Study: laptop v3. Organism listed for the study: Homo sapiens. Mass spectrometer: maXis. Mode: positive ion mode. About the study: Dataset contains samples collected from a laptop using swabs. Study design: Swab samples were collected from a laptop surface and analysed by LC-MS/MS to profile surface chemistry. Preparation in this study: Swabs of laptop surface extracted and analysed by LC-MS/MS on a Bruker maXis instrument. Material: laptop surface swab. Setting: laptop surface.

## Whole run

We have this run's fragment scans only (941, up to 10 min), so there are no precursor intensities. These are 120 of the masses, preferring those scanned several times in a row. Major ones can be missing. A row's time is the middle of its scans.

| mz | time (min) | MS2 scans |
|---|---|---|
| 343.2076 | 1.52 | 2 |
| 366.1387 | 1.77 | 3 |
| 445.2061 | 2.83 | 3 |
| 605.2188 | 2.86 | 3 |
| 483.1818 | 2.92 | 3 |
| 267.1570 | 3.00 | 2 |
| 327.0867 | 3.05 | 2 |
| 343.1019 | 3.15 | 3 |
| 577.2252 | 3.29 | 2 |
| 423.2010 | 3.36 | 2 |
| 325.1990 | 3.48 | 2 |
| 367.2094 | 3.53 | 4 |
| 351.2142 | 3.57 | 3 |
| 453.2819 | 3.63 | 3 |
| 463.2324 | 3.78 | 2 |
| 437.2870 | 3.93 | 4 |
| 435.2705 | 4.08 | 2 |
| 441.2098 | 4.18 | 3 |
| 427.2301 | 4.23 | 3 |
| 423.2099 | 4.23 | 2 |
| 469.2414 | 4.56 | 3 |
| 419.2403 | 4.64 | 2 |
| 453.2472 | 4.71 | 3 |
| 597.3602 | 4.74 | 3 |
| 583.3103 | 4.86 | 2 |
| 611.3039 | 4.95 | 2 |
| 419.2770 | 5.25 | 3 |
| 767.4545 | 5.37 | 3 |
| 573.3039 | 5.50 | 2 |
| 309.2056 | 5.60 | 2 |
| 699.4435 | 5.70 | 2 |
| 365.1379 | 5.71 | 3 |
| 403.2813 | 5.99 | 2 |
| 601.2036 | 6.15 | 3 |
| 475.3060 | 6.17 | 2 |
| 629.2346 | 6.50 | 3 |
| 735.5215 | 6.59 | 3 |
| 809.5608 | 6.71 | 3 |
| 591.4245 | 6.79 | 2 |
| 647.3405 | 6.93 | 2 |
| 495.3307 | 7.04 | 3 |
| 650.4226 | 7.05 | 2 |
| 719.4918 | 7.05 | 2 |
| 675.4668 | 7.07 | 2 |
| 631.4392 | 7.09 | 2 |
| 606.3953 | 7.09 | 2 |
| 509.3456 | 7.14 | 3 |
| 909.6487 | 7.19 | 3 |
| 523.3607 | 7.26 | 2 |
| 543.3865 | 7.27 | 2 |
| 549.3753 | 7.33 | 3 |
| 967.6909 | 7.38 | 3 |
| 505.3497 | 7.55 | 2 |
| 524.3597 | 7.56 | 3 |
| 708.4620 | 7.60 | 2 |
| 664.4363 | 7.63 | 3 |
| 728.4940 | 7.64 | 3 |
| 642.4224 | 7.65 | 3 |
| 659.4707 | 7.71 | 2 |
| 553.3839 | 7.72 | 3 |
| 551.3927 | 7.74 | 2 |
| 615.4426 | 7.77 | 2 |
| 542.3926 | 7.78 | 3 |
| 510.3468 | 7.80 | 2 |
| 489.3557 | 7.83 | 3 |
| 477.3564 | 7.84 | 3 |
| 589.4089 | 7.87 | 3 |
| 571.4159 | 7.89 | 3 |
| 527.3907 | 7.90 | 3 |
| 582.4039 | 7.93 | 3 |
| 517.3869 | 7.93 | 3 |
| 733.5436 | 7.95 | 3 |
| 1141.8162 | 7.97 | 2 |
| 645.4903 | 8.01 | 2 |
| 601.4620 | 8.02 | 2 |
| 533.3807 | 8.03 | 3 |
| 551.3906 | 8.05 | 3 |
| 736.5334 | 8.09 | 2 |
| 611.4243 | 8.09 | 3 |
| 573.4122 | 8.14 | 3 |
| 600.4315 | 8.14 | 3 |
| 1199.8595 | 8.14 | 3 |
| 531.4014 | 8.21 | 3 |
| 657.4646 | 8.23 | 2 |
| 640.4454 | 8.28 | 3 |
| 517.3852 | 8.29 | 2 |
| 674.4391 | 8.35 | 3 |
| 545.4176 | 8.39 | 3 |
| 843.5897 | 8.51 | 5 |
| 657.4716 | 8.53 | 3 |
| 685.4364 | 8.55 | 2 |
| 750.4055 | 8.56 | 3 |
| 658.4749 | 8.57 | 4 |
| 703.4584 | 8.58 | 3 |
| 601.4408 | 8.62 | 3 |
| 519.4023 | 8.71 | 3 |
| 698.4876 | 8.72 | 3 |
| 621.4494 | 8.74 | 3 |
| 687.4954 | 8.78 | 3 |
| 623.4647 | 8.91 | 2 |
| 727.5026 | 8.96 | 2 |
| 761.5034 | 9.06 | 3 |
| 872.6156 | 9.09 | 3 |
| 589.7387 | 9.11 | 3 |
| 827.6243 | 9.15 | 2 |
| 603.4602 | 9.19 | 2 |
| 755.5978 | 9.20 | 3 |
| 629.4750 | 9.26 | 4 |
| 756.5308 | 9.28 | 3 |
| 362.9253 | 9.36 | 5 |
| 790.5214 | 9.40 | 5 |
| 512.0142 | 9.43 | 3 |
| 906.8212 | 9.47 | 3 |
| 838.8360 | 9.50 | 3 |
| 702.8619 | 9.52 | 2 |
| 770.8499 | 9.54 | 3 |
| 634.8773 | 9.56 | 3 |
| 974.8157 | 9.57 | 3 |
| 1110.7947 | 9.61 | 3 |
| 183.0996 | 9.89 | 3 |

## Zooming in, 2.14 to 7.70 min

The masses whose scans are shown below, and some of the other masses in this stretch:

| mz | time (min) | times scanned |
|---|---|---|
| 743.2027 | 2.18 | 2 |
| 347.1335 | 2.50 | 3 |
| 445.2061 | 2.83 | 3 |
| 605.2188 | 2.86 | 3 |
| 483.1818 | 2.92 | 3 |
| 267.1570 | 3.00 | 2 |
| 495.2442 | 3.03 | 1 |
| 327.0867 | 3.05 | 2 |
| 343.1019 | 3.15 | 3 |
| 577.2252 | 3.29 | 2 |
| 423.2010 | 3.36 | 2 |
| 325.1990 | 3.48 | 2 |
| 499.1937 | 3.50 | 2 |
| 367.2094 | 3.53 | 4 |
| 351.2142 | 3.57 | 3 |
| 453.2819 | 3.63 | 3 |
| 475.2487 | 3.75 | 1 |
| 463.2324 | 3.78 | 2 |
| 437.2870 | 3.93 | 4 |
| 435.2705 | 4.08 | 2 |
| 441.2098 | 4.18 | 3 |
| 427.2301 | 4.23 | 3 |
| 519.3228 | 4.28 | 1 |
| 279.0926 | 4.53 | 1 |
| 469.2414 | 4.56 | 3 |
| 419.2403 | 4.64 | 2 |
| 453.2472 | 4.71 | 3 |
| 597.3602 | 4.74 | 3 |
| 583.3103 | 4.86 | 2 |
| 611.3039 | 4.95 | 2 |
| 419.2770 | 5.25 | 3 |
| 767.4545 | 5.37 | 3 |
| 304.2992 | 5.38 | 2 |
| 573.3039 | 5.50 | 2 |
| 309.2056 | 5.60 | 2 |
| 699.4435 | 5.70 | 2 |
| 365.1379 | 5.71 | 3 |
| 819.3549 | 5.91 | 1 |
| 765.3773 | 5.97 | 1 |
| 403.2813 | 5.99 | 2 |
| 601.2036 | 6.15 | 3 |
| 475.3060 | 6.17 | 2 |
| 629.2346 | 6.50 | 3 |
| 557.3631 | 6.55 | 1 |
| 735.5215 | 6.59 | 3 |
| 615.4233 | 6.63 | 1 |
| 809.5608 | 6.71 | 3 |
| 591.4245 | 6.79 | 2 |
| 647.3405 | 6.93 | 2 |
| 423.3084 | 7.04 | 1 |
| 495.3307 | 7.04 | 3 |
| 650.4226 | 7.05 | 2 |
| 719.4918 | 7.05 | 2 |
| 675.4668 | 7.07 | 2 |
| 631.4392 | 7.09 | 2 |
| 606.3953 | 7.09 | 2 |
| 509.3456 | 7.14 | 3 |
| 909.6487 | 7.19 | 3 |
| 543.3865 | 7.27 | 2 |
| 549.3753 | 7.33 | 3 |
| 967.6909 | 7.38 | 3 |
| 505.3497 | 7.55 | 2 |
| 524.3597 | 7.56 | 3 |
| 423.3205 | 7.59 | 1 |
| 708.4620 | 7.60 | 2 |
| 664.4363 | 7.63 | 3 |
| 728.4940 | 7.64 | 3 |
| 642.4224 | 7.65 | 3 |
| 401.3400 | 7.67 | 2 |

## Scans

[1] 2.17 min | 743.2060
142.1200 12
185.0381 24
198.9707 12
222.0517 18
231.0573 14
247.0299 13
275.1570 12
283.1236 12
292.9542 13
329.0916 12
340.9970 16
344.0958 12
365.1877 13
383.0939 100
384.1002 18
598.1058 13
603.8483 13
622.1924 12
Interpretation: Best ion formula, uncertain: C30H40NaO20+. This scan alone may not settle the call. Confidence 0.70.
Peak formulas, by exact mass:
222.0517: C11H10O5+•
383.0939: C15H20NaO10+

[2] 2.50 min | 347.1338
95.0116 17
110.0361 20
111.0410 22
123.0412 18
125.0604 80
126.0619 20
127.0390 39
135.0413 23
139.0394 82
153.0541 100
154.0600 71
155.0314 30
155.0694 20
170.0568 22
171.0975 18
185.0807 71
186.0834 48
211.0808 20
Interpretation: Likely formula C15H22O9 ([M+H]+, ion C15H23O9+).

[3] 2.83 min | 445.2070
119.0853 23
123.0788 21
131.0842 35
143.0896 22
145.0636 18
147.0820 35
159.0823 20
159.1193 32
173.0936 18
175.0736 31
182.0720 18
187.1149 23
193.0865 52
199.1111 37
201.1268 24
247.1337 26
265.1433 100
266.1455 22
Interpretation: [M+H]+ of C21H32O10; probably dihydrophaseic acid 4-O-glucoside, CC(C=CC1(O)C2(C)COC1(C)CC(OC1OC(CO)C(O)C(O)C1O)C2)=CC(=O)O or a near isomer.

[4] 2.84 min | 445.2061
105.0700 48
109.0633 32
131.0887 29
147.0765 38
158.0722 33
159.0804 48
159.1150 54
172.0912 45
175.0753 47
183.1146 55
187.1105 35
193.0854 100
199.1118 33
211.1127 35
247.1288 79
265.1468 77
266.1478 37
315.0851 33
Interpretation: [M+H]+ of C21H32O10; probably dihydrophaseic acid 4-O-glucoside, CC(C=CC1(O)C2(C)COC1(C)CC(OC1OC(CO)C(O)C(O)C1O)C2)=CC(=O)O or a near isomer.

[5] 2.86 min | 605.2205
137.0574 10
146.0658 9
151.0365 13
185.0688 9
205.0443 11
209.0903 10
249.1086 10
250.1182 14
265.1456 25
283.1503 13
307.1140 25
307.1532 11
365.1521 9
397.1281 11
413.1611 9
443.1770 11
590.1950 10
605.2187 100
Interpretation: Composition C28H38NaO13+; not identified further. This scan alone may not settle the call. Confidence 0.97.
Peak formulas, by exact mass:
137.0574: C6H10NaO2+
151.0365: C6H8NaO3+
249.1086: C12H18NaO4+
283.1503: C13H24NaO5+
307.1140: C14H20NaO6+
397.1281: C20H22NaO7+
443.1770: C17H31O13+
590.1950: C27H35NaO13+•
605.2187: precursor

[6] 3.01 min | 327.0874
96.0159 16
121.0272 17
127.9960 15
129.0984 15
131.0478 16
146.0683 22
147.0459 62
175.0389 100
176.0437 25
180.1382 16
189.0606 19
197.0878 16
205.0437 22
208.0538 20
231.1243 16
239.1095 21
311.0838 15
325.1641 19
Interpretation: Composition C18H15O6+; not identified further. This scan alone may not settle the call. Some main peaks are unassigned, so the spectrum may be mixed.

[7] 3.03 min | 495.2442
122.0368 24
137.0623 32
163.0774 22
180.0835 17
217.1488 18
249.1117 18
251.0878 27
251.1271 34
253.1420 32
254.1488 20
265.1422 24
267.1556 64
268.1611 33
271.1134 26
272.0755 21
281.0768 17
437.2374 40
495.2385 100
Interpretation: Unassigned.

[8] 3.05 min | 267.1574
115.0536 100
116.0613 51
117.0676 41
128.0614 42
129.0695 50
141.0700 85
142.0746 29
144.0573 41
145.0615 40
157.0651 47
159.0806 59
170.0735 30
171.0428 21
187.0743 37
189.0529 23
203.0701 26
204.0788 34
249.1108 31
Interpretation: Best ion formula, uncertain: C15H23O4+. This scan alone may not settle the call.

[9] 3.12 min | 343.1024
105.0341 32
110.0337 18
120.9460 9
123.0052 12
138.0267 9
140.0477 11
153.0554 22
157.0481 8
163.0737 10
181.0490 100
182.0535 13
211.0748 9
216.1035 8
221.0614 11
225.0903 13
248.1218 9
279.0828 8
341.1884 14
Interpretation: Best ion formula, uncertain: C15H19O9+. Confidence 0.85.
Peak formulas, by exact mass:
105.0341: C7H5O+
140.0477: C7H8O3+•
153.0554: C8H9O3+
181.0490: C9H9O4+
211.0748: C14H11O2+

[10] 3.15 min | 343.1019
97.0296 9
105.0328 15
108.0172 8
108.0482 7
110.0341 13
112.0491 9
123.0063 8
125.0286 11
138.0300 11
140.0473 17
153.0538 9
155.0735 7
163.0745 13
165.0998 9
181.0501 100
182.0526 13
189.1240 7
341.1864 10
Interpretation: Likely formula C15H18O9 ([M+H]+, ion C15H19O9+). Confidence 0.79.
Peak formulas, by exact mass:
105.0328: C7H5O+
140.0473: C7H8O3+•
153.0538: C8H9O3+
163.0745: C10H11O2+
181.0501: C9H9O4+

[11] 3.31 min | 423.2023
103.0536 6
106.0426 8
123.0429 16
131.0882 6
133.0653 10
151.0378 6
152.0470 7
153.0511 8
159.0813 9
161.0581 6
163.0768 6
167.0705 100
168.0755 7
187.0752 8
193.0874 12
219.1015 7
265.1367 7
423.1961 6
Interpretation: Likely formula C22H30O8 ([M+H]+, ion C22H31O8+). Confidence 0.75.
Peak formulas, by exact mass:
103.0536: C8H7+
133.0653: C9H9O+
159.0813: C11H11O+
167.0705: C9H11O3+
187.0752: C12H11O2+
219.1015: C13H15O3+
423.1961: precursor
Candidates for C22H30O8 [M+H]+, with the chance of each:
5,5'-Dimethoxysecoisolariciresinol, COc1cc(CC(CO)C(CO)Cc2cc(OC)c(O)c(OC)c2)cc(OC)c1O 0.38
COc1cc(CCc2cc(OC)c(OCCOCCO)c(OC)c2)cc(OC)c1O 0.03
something else 0.59

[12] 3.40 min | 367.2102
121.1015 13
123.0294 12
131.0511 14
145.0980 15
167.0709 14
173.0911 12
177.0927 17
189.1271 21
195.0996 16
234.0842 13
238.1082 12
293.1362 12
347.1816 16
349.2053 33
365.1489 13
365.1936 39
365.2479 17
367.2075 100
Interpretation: Best ion formula, uncertain: C18H32NaO6+. This scan alone may not settle the call.

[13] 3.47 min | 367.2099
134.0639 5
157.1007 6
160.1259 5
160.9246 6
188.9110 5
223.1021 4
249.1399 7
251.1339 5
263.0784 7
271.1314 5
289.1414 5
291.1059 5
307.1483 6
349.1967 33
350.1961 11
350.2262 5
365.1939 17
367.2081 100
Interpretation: Best ion formula, uncertain: C18H32NaO6+. This scan alone may not settle the call.

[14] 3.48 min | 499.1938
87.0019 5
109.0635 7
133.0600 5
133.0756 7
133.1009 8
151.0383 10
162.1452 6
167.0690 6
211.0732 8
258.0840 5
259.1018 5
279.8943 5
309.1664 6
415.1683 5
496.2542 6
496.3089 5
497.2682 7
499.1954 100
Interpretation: Best ion formula, uncertain: C25H32NaO9+. Another ion of the same compound would help confirm this.

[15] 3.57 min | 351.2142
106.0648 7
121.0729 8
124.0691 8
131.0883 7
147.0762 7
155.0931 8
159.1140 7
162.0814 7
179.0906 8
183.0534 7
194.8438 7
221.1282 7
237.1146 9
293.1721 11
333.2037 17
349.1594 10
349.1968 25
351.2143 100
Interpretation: Best ion formula, uncertain: C18H32NaO5+. This spectrum alone may not be enough to confirm it.

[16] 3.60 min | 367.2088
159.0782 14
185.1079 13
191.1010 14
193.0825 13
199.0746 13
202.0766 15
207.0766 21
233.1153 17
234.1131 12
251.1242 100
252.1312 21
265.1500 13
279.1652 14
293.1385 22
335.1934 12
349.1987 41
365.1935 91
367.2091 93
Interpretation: Best ion formula, uncertain: C20H31O6+. This scan alone may not settle the call. Some main peaks are unassigned, so the spectrum may be mixed.

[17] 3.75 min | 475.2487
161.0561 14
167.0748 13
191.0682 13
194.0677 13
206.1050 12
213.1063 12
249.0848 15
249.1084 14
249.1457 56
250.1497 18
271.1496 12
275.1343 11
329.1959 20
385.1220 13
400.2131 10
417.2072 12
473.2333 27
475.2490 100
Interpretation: No confident match or formula.

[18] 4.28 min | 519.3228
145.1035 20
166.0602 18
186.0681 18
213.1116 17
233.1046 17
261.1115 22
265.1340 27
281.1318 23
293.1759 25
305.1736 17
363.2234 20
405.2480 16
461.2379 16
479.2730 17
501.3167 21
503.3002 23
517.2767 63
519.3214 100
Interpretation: No confident match or formula.

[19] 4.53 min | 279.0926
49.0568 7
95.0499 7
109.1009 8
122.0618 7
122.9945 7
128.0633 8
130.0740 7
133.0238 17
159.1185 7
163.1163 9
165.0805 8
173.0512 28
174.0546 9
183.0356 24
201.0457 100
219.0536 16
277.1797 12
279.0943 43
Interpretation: [M+H]+ of C18H15OP, probably Triphenylphosphine oxide, O=P(c1ccccc1)(c1ccccc1)c1ccccc1. Confidence 0.82. Class: Benzene and substituted derivatives.
Peak formulas, by exact mass:
201.0457: C12H10OP+ (piece *P(=O)(c1ccccc1)c1ccccc1)
279.0943: precursor
Candidates for C18H15OP [M+H]+, with the chance of each:
Triphenylphosphine oxide, O=P(c1ccccc1)(c1ccccc1)c1ccccc1 0.82
something else 0.18

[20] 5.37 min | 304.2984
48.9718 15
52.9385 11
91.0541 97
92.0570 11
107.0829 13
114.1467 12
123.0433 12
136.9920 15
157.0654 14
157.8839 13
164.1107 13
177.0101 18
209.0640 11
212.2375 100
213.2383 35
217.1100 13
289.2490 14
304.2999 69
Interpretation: Best ion formula, uncertain: C21H38N+.

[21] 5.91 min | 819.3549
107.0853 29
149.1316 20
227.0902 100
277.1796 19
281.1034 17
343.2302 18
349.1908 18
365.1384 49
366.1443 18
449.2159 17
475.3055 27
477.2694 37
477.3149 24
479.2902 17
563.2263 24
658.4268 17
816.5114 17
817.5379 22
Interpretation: Low-mass fragments fit 149.1316 C11H17+, 107.0853 C8H11+.

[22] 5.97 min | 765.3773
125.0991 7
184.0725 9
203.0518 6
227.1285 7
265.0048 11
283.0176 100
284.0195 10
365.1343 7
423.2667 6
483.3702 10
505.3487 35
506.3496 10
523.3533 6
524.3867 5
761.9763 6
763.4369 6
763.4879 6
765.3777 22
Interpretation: Likely the lipid PI 25:1;O2 (C34H63O15P, [M+Na]+). Confidence 0.83.
Peak formulas, by exact mass:
203.0518: C6H12NaO6+
227.1285: C12H19O4+
283.0176: C6H13NaO9P+
423.2667: C24H40O4P+
505.3487: C28H50NaO6+
765.3777: precursor

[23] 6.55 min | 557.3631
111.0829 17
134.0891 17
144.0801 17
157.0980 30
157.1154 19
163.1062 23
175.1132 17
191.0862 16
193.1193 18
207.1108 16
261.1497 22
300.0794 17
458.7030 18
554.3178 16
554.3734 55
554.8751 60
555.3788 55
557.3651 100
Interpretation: Low-mass fragments fit 144.0801 C10H10N+.

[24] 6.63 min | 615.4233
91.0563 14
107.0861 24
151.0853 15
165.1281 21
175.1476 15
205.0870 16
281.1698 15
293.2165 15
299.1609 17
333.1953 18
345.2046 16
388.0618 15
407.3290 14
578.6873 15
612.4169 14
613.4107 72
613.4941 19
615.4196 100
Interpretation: Low-mass fragments fit 165.1281 C11H17O+, 107.0861 C8H11+.

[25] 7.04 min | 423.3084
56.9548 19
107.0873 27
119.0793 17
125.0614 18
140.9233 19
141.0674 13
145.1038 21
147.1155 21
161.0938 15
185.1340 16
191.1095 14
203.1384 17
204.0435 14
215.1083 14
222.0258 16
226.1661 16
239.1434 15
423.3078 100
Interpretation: Not annotated.

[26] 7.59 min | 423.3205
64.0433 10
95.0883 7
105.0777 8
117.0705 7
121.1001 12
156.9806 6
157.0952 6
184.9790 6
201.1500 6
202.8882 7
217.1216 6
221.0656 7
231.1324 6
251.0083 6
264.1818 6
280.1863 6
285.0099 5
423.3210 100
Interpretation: Low-mass fragments fit 117.0705 C9H9+.

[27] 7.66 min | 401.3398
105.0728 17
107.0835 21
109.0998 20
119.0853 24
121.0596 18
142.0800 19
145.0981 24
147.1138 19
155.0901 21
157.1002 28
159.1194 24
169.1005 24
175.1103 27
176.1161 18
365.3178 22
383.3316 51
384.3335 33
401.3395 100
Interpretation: Composition C27H45O2+; not identified further. Some main peaks are unassigned, so the spectrum may be mixed.

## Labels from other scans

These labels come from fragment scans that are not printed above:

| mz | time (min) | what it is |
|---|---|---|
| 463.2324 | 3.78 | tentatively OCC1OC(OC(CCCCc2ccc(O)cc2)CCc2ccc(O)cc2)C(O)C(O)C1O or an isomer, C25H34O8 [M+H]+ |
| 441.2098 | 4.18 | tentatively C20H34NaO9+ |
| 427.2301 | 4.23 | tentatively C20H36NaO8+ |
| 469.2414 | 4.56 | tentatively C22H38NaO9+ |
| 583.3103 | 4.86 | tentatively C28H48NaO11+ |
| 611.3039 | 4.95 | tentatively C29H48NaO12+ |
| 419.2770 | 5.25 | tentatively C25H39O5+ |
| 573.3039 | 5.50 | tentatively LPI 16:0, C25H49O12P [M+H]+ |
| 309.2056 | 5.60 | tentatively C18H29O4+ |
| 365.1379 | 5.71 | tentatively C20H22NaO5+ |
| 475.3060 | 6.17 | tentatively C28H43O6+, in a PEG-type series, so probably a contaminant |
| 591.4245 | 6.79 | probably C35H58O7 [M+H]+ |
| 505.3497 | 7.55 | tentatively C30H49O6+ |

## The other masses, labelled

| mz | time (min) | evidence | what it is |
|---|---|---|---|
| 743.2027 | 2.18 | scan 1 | tentatively C30H40NaO20+ |
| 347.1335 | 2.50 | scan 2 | probably C15H22O9 [M+H]+ |
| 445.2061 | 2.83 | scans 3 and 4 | likely dihydrophaseic acid 4-O-glucoside or an isomer, C21H32O10 [M+H]+ |
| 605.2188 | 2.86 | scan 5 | probably C28H38NaO13+ |
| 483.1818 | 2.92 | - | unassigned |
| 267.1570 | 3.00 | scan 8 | tentatively C15H23O4+ |
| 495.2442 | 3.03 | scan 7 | unassigned |
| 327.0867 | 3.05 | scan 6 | probably C18H15O6+ (the spectrum may be mixed) |
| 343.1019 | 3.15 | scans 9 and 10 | probably C15H18O9 [M+H]+ |
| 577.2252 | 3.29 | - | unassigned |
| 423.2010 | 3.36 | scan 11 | probably C22H30O8 [M+H]+ |
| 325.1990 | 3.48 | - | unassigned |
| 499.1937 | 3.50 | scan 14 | tentatively C25H32NaO9+ |
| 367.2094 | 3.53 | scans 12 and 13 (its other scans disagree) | tentatively C18H32NaO6+ |
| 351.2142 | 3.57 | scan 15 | tentatively C18H32NaO5+ |
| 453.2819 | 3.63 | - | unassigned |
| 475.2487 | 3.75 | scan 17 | unassigned |
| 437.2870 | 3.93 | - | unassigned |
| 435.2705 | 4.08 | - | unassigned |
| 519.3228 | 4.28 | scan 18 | unassigned |
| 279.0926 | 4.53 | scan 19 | likely Triphenylphosphine oxide, C18H15OP [M+H]+, usually a lab contaminant |
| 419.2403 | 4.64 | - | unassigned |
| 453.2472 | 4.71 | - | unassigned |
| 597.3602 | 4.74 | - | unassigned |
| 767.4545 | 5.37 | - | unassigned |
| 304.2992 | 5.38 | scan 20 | tentatively C21H38N+ |
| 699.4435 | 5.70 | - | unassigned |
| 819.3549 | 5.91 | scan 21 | unassigned |
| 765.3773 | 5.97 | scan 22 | likely PI 25:1;O2, C34H63O15P [M+Na]+ |
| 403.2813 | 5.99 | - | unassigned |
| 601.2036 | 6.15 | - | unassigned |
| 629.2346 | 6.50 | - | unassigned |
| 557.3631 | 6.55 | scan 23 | unassigned |
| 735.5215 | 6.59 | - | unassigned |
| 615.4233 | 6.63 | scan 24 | unassigned |
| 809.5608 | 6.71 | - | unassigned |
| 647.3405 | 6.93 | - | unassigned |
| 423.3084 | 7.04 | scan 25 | unassigned |
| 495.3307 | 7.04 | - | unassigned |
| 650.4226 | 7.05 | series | probably an ethoxylated polymer, one of a series 44.026 Da apart in neutral mass |
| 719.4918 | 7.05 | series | probably an ethoxylated polymer, one of a series 44.026 Da apart in neutral mass |
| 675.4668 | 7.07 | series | probably an ethoxylated polymer, one of a series 44.026 Da apart in neutral mass |
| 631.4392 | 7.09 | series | probably an ethoxylated polymer, one of a series 44.026 Da apart in neutral mass |
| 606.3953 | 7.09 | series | probably an ethoxylated polymer, one of a series 44.026 Da apart in neutral mass |
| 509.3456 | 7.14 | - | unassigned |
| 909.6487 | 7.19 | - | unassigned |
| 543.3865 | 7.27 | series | probably an ethoxylated polymer, one of a series 44.026 Da apart in neutral mass |
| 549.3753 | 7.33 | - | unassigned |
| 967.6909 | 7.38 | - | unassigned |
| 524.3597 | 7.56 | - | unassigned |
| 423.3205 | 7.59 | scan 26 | unassigned |
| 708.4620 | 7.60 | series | probably an ethoxylated polymer, one of a series 44.026 Da apart in neutral mass |
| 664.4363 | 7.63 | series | probably an ethoxylated polymer, one of a series 44.026 Da apart in neutral mass |
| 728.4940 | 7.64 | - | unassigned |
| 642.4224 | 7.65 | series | probably an ethoxylated polymer, one of a series 44.026 Da apart in neutral mass |
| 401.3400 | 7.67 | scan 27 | probably C27H45O2+ (the spectrum may be mixed) |